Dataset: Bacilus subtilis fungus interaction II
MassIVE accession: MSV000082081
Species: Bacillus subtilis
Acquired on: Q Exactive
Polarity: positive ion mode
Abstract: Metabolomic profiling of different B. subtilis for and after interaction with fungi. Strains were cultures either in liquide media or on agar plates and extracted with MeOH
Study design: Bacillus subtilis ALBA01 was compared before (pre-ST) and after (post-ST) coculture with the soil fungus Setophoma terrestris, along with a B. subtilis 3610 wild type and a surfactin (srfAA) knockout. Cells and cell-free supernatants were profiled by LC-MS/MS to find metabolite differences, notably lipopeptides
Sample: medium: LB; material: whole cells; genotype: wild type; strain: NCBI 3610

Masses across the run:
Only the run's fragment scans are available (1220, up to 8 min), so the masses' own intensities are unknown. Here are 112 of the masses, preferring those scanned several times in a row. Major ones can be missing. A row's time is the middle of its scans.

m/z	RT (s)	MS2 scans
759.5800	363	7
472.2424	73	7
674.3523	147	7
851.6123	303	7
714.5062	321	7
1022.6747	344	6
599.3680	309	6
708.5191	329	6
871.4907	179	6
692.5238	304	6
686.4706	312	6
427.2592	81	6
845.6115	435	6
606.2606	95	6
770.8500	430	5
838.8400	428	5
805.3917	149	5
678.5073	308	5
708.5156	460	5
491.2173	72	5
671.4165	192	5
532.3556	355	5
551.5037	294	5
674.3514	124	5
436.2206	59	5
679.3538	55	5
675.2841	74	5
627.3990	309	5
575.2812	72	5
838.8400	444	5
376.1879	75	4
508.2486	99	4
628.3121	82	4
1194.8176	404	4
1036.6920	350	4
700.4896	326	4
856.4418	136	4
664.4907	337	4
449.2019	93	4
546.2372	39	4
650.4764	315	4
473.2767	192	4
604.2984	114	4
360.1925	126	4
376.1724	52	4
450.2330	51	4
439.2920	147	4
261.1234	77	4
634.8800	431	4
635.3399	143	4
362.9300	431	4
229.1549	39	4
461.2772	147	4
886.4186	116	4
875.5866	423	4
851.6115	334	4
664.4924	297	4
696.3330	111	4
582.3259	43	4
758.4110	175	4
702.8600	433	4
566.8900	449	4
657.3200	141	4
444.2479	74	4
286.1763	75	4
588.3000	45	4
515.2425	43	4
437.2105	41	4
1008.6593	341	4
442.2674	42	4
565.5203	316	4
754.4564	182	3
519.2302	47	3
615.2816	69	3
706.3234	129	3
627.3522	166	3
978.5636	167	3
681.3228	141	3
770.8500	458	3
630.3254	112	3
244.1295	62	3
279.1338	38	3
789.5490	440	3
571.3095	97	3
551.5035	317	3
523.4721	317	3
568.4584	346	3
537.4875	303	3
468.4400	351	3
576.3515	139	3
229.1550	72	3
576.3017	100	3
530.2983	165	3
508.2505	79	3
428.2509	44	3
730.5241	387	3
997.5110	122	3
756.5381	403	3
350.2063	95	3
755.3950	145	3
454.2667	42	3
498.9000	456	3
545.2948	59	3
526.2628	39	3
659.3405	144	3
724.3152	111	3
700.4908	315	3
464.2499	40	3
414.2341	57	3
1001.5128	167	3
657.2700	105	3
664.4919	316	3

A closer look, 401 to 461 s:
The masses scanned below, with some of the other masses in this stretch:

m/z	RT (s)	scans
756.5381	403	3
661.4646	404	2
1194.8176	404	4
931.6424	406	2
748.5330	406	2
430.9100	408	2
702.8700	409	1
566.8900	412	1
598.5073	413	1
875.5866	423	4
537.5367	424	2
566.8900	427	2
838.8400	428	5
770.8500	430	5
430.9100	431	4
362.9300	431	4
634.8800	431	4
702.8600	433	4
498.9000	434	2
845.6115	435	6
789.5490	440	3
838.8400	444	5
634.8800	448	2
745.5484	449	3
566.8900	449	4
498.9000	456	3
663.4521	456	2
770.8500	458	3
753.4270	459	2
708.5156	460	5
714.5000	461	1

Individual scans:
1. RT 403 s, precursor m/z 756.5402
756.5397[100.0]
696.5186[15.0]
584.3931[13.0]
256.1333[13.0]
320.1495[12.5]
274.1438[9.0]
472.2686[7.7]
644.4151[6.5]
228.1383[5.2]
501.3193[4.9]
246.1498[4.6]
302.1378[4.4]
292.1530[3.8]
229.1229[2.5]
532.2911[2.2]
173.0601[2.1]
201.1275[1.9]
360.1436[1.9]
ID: Mass differences fit C2H4O2 to 696.5186. Ranked ion formulas (unconfirmed): C45H74NO8+ 0.11; C38H79NO11P+ 0.09. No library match.

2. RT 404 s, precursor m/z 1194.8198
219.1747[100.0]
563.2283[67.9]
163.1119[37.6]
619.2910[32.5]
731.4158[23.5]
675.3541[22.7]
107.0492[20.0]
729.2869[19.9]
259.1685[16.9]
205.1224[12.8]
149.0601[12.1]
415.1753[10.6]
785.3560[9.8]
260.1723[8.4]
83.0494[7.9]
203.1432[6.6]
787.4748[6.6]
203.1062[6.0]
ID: Likely Antioxidant 1010, CC(C)(C)c1cc(CCC(=O)OCC(COC(=O)CCc2cc(C(C)(C)C)c(O)c(C(C)(C)C)c2)(COC(=O)CCc2cc(C(C)(C)C)c(O)c(C(C)(C)C)c2)COC(=O)CCc2cc(C(C)(C)C)c(O)c(C(C)(C)C)c2)cc(C(C)(C)C)c1O (C73H108O12, [M+NH4]+).
Annotated peaks:
83.0494 C5H7O+
107.0492 C7H7O+ hydroxybenzyl
149.0601 C9H9O2+
163.1119 C11H15O+
203.1062 C13H15O2+
203.1432 C14H19O+
205.1224 C13H17O2+
219.1747 C15H23O+
259.1685 C17H23O2+
415.1753 C23H27O7+
675.3541 C40H51O9+
729.2869 C41H45O12+
731.4158 C44H59O9+
785.3560 C45H53O12+
787.4748 C48H67O9+
Structure candidates for C73H108O12 [M+NH4]+, most likely first:
85% Antioxidant 1010, CC(C)(C)c1cc(CCC(=O)OCC(COC(=O)CCc2cc(C(C)(C)C)c(O)c(C(C)(C)C)c2)(COC(=O)CCc2cc(C(C)(C)C)c(O)c(C(C)(C)C)c2)COC(=O)CCc2cc(C(C)(C)C)c(O)c(C(C)(C)C)c2)cc(C(C)(C)C)c1O
15% not listed

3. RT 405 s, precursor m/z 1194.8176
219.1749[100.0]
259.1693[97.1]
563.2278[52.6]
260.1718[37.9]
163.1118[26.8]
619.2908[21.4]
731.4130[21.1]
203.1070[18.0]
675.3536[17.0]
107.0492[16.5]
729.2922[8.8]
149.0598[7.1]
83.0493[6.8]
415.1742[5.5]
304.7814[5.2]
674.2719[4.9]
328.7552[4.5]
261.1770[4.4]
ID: Likely Antioxidant 1010, CC(C)(C)c1cc(CCC(=O)OCC(COC(=O)CCc2cc(C(C)(C)C)c(O)c(C(C)(C)C)c2)(COC(=O)CCc2cc(C(C)(C)C)c(O)c(C(C)(C)C)c2)COC(=O)CCc2cc(C(C)(C)C)c(O)c(C(C)(C)C)c2)cc(C(C)(C)C)c1O (C73H108O12, [M+NH4]+). Another ion of the same compound would help confirm this.
Annotated peaks:
83.0493 C5H7O+
107.0492 C7H7O+ hydroxybenzyl
149.0598 C9H9O2+
163.1118 C11H15O+
203.1070 C13H15O2+
219.1749 C15H23O+
259.1693 C17H23O2+
415.1742 C23H27O7+
675.3536 C40H51O9+
729.2922 C41H45O12+
731.4130 C44H59O9+

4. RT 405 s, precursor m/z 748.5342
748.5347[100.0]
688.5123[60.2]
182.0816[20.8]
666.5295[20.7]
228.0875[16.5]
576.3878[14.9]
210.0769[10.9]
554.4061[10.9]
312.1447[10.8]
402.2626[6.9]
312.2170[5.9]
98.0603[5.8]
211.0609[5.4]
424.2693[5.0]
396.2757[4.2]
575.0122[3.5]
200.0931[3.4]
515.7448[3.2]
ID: Best ion formula, uncertain: C41H75NNaO9+.
Annotated peaks:
98.0603 C5H8NO+
182.0816 C9H12NO3+
200.0931 C9H14NO4+
210.0769 C10H12NO4+
211.0609 C10H11O5+
228.0875 C10H14NO5+
576.3878 C31H55NNaO7+ loss of C10H20O2
688.5123 C39H71NNaO7+ loss of C2H4O2
748.5347 C41H75NNaO9+ (precursor)

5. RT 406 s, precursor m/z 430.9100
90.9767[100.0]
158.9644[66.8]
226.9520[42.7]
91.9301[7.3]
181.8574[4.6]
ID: Reads as salt cluster ion.

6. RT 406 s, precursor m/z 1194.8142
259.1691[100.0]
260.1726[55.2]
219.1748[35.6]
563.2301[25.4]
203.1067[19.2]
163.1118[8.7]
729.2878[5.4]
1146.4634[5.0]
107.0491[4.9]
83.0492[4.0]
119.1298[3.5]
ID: Likely Antioxidant 1010, CC(C)(C)c1cc(CCC(=O)OCC(COC(=O)CCc2cc(C(C)(C)C)c(O)c(C(C)(C)C)c2)(COC(=O)CCc2cc(C(C)(C)C)c(O)c(C(C)(C)C)c2)COC(=O)CCc2cc(C(C)(C)C)c(O)c(C(C)(C)C)c2)cc(C(C)(C)C)c1O (C73H108O12, [M+NH4]+). Another ion of the same compound would help confirm this.
Annotated peaks:
83.0492 C5H7O+
107.0491 C7H7O+ hydroxybenzyl
163.1118 C11H15O+
203.1067 C13H15O2+
219.1748 C15H23O+
259.1691 C17H23O2+
729.2878 C41H45O12+

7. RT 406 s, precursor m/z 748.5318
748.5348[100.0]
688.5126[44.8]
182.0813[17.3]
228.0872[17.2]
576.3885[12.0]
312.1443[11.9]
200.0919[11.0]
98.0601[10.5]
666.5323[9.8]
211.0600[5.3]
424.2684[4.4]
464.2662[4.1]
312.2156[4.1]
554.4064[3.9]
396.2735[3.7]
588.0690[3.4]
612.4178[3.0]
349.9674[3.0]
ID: Best ion formula, uncertain: C41H75NNaO9+.
Annotated peaks:
98.0601 C5H8NO+
182.0813 C9H12NO3+
200.0919 C9H14NO4+
211.0600 C10H11O5+
228.0872 C10H14NO5+
464.2662 C23H39NNaO7+
576.3885 C31H55NNaO7+ loss of C10H20O2
688.5126 C39H71NNaO7+ loss of C2H4O2
748.5348 C41H75NNaO9+ (precursor)

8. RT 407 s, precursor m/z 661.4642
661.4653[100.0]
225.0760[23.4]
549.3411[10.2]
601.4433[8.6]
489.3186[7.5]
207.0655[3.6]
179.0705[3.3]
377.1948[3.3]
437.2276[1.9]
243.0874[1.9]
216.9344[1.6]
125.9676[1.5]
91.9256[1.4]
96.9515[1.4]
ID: Best ion formula, uncertain: C37H66NaO8+.
Annotated peaks:
179.0705 C10H11O3+
207.0655 C11H11O4+
225.0760 C11H13O5+
243.0874 C11H15O6+
377.1948 C19H30NaO6+
489.3186 C27H46NaO6+ loss of C10H20O2
549.3411 C29H50NaO8+ loss of C8H16
601.4433 C35H62NaO6+ loss of C2H4O2
661.4653 C37H66NaO8+ (precursor)

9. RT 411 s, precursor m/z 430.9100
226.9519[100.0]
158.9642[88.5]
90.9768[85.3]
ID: Reads as salt cluster ion.

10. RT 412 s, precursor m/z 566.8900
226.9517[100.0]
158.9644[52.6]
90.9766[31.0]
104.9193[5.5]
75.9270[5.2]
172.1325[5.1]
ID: Reads as salt cluster ion.

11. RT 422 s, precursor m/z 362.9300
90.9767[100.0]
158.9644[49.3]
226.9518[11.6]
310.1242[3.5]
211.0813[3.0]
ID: Reads as salt cluster ion.

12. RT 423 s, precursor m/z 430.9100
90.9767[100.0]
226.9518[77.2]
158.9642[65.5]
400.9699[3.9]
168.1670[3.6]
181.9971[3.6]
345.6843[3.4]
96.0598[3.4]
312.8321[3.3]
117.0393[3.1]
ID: Reads as salt cluster ion.

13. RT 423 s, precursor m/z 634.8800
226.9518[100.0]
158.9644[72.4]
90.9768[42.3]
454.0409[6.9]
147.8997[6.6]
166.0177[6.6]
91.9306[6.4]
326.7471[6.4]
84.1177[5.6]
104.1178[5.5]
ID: Reads as salt cluster ion.

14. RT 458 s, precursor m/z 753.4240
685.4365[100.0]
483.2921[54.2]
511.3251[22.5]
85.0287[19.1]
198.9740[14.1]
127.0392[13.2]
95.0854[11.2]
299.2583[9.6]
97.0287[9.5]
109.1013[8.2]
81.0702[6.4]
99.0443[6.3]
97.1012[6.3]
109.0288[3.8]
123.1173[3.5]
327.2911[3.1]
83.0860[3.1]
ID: Low-mass fragments fit 109.1013 C8H13+, 97.1012 C7H13+, 95.0854 C7H11+, 85.0287 C4H5O2+, 81.0702 C6H9+. Ranked ion formulas (unconfirmed): C43H61O11+ 0.25. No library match.

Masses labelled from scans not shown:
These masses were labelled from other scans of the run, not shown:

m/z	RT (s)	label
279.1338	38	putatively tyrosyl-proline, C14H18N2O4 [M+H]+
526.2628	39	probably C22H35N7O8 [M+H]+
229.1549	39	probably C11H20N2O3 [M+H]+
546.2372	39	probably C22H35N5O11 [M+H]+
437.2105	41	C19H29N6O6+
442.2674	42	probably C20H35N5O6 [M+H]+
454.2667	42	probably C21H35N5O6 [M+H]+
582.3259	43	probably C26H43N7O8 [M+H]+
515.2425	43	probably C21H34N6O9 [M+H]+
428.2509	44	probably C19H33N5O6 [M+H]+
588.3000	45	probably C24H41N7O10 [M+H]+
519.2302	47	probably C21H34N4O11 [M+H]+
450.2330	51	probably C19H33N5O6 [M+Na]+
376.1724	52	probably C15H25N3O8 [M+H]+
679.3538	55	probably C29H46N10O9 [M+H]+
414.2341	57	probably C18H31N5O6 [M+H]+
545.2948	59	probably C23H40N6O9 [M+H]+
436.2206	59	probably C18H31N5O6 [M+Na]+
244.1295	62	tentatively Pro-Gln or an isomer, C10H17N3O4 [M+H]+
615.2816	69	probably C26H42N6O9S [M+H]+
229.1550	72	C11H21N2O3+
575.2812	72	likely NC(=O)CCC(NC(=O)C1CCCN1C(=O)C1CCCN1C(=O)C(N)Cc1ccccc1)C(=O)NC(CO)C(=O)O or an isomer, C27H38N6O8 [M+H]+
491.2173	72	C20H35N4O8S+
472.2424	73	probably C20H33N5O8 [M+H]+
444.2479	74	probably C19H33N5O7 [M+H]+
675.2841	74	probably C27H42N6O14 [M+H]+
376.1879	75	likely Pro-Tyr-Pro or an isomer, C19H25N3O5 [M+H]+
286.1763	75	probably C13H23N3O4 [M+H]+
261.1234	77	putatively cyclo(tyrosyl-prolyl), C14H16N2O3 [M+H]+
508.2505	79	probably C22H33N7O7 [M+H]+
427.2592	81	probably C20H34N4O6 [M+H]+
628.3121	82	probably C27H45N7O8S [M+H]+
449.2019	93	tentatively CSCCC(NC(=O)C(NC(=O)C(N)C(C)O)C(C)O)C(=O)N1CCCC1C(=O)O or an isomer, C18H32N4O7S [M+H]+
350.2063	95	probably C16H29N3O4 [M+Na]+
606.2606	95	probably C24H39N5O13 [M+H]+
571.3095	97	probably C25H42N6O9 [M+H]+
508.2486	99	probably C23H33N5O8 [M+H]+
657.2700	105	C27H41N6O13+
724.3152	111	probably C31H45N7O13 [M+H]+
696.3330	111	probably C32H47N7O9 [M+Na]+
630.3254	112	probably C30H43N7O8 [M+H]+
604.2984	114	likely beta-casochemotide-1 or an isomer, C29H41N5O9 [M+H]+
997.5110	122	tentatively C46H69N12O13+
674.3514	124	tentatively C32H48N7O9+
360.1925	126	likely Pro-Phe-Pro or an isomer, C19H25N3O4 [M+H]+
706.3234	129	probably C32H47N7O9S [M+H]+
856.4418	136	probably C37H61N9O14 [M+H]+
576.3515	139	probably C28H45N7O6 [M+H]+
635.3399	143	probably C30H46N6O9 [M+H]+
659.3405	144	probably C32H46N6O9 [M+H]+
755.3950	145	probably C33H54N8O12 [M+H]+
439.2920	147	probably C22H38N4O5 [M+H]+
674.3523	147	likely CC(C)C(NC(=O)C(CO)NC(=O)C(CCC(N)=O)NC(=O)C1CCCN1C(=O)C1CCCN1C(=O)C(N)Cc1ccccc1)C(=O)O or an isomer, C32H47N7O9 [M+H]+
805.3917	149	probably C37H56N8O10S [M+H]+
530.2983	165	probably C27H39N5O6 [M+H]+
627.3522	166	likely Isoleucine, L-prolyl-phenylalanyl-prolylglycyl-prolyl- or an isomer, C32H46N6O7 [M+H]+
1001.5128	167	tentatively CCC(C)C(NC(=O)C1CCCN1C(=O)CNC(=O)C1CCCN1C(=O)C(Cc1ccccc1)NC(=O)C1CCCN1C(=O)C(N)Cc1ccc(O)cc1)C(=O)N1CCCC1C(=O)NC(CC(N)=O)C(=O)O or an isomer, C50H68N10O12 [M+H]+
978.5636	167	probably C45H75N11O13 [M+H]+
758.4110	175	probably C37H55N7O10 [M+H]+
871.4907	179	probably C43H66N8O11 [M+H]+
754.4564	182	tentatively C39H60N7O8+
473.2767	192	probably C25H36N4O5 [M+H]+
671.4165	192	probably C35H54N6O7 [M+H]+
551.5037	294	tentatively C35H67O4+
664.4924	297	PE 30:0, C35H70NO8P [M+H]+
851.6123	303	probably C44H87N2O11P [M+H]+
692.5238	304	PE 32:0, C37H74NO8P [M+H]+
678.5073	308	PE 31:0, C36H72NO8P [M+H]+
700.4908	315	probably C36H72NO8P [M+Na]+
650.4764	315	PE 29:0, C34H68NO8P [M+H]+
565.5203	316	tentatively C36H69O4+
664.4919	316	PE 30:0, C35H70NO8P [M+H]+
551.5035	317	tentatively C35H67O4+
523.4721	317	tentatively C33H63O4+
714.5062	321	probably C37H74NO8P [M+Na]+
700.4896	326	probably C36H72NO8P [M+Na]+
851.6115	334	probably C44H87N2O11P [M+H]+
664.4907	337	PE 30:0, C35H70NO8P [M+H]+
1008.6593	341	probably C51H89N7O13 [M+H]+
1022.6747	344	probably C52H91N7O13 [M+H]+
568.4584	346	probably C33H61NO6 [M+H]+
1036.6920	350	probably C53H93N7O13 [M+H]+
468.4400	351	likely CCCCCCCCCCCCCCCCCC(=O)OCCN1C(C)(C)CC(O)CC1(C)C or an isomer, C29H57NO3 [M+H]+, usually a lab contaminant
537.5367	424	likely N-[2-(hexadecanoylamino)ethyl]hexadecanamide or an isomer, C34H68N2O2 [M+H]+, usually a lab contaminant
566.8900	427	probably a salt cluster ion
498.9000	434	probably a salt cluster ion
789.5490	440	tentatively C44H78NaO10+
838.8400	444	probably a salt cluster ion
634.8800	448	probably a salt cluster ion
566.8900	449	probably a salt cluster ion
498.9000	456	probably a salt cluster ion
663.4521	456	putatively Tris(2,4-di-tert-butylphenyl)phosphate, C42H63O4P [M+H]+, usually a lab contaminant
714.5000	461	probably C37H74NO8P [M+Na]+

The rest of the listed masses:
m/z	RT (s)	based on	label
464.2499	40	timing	probably [M+Na]+ of the molecule that gives 442.2674 (C20H35N5O6)
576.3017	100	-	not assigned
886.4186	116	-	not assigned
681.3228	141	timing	probably [M+Na]+ of the molecule that gives 659.3405 (C32H46N6O9)
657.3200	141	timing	probably [M+Na]+ of the molecule that gives 635.3399 (C30H46N6O9)
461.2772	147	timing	probably [M+Na]+ of the molecule that gives 439.2920 (C22H38N4O5)
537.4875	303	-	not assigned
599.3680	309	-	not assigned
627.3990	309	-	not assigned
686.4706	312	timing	probably [M+Na]+ of the molecule that gives 664.4919 (PE 30:0)
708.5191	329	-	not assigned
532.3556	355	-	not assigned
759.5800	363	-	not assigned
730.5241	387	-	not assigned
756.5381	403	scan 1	not assigned
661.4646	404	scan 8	tentatively C37H66NaO8+
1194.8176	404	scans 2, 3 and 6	likely Antioxidant 1010, C73H108O12 [M+NH4]+, usually a lab contaminant
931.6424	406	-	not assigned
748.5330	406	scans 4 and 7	tentatively C41H75NNaO9+
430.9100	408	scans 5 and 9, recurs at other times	probably a salt cluster ion (perhaps background, or a peak's tail)
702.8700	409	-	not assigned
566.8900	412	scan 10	probably a salt cluster ion
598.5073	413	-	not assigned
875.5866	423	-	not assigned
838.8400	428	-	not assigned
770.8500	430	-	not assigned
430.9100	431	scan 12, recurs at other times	probably a salt cluster ion (perhaps background, or a peak's tail)
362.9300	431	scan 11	probably a salt cluster ion
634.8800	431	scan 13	probably a salt cluster ion
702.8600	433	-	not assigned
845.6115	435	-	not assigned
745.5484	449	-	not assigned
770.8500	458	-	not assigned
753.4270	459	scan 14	not assigned
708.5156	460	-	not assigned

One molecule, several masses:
- At 42 s, 2 masses probably come from one molecule, C20H35N5O6: 442.2674 [M+H]+ and 464.2499 [M+Na]+.
- At 143 s, 2 masses probably come from one molecule, C30H46N6O9: 635.3399 [M+H]+ and 657.3200 [M+Na]+.
- At 144 s, 2 masses probably come from one molecule, C32H46N6O9: 659.3405 [M+H]+ and 681.3228 [M+Na]+.
- At 147 s, 2 masses probably come from one molecule, C22H38N4O5: 439.2920 [M+H]+ and 461.2772 [M+Na]+.
- At 316 s, 2 masses probably come from one molecule, PE 30:0 (C35H70NO8P): 664.4919 [M+H]+ and 686.4706 [M+Na]+.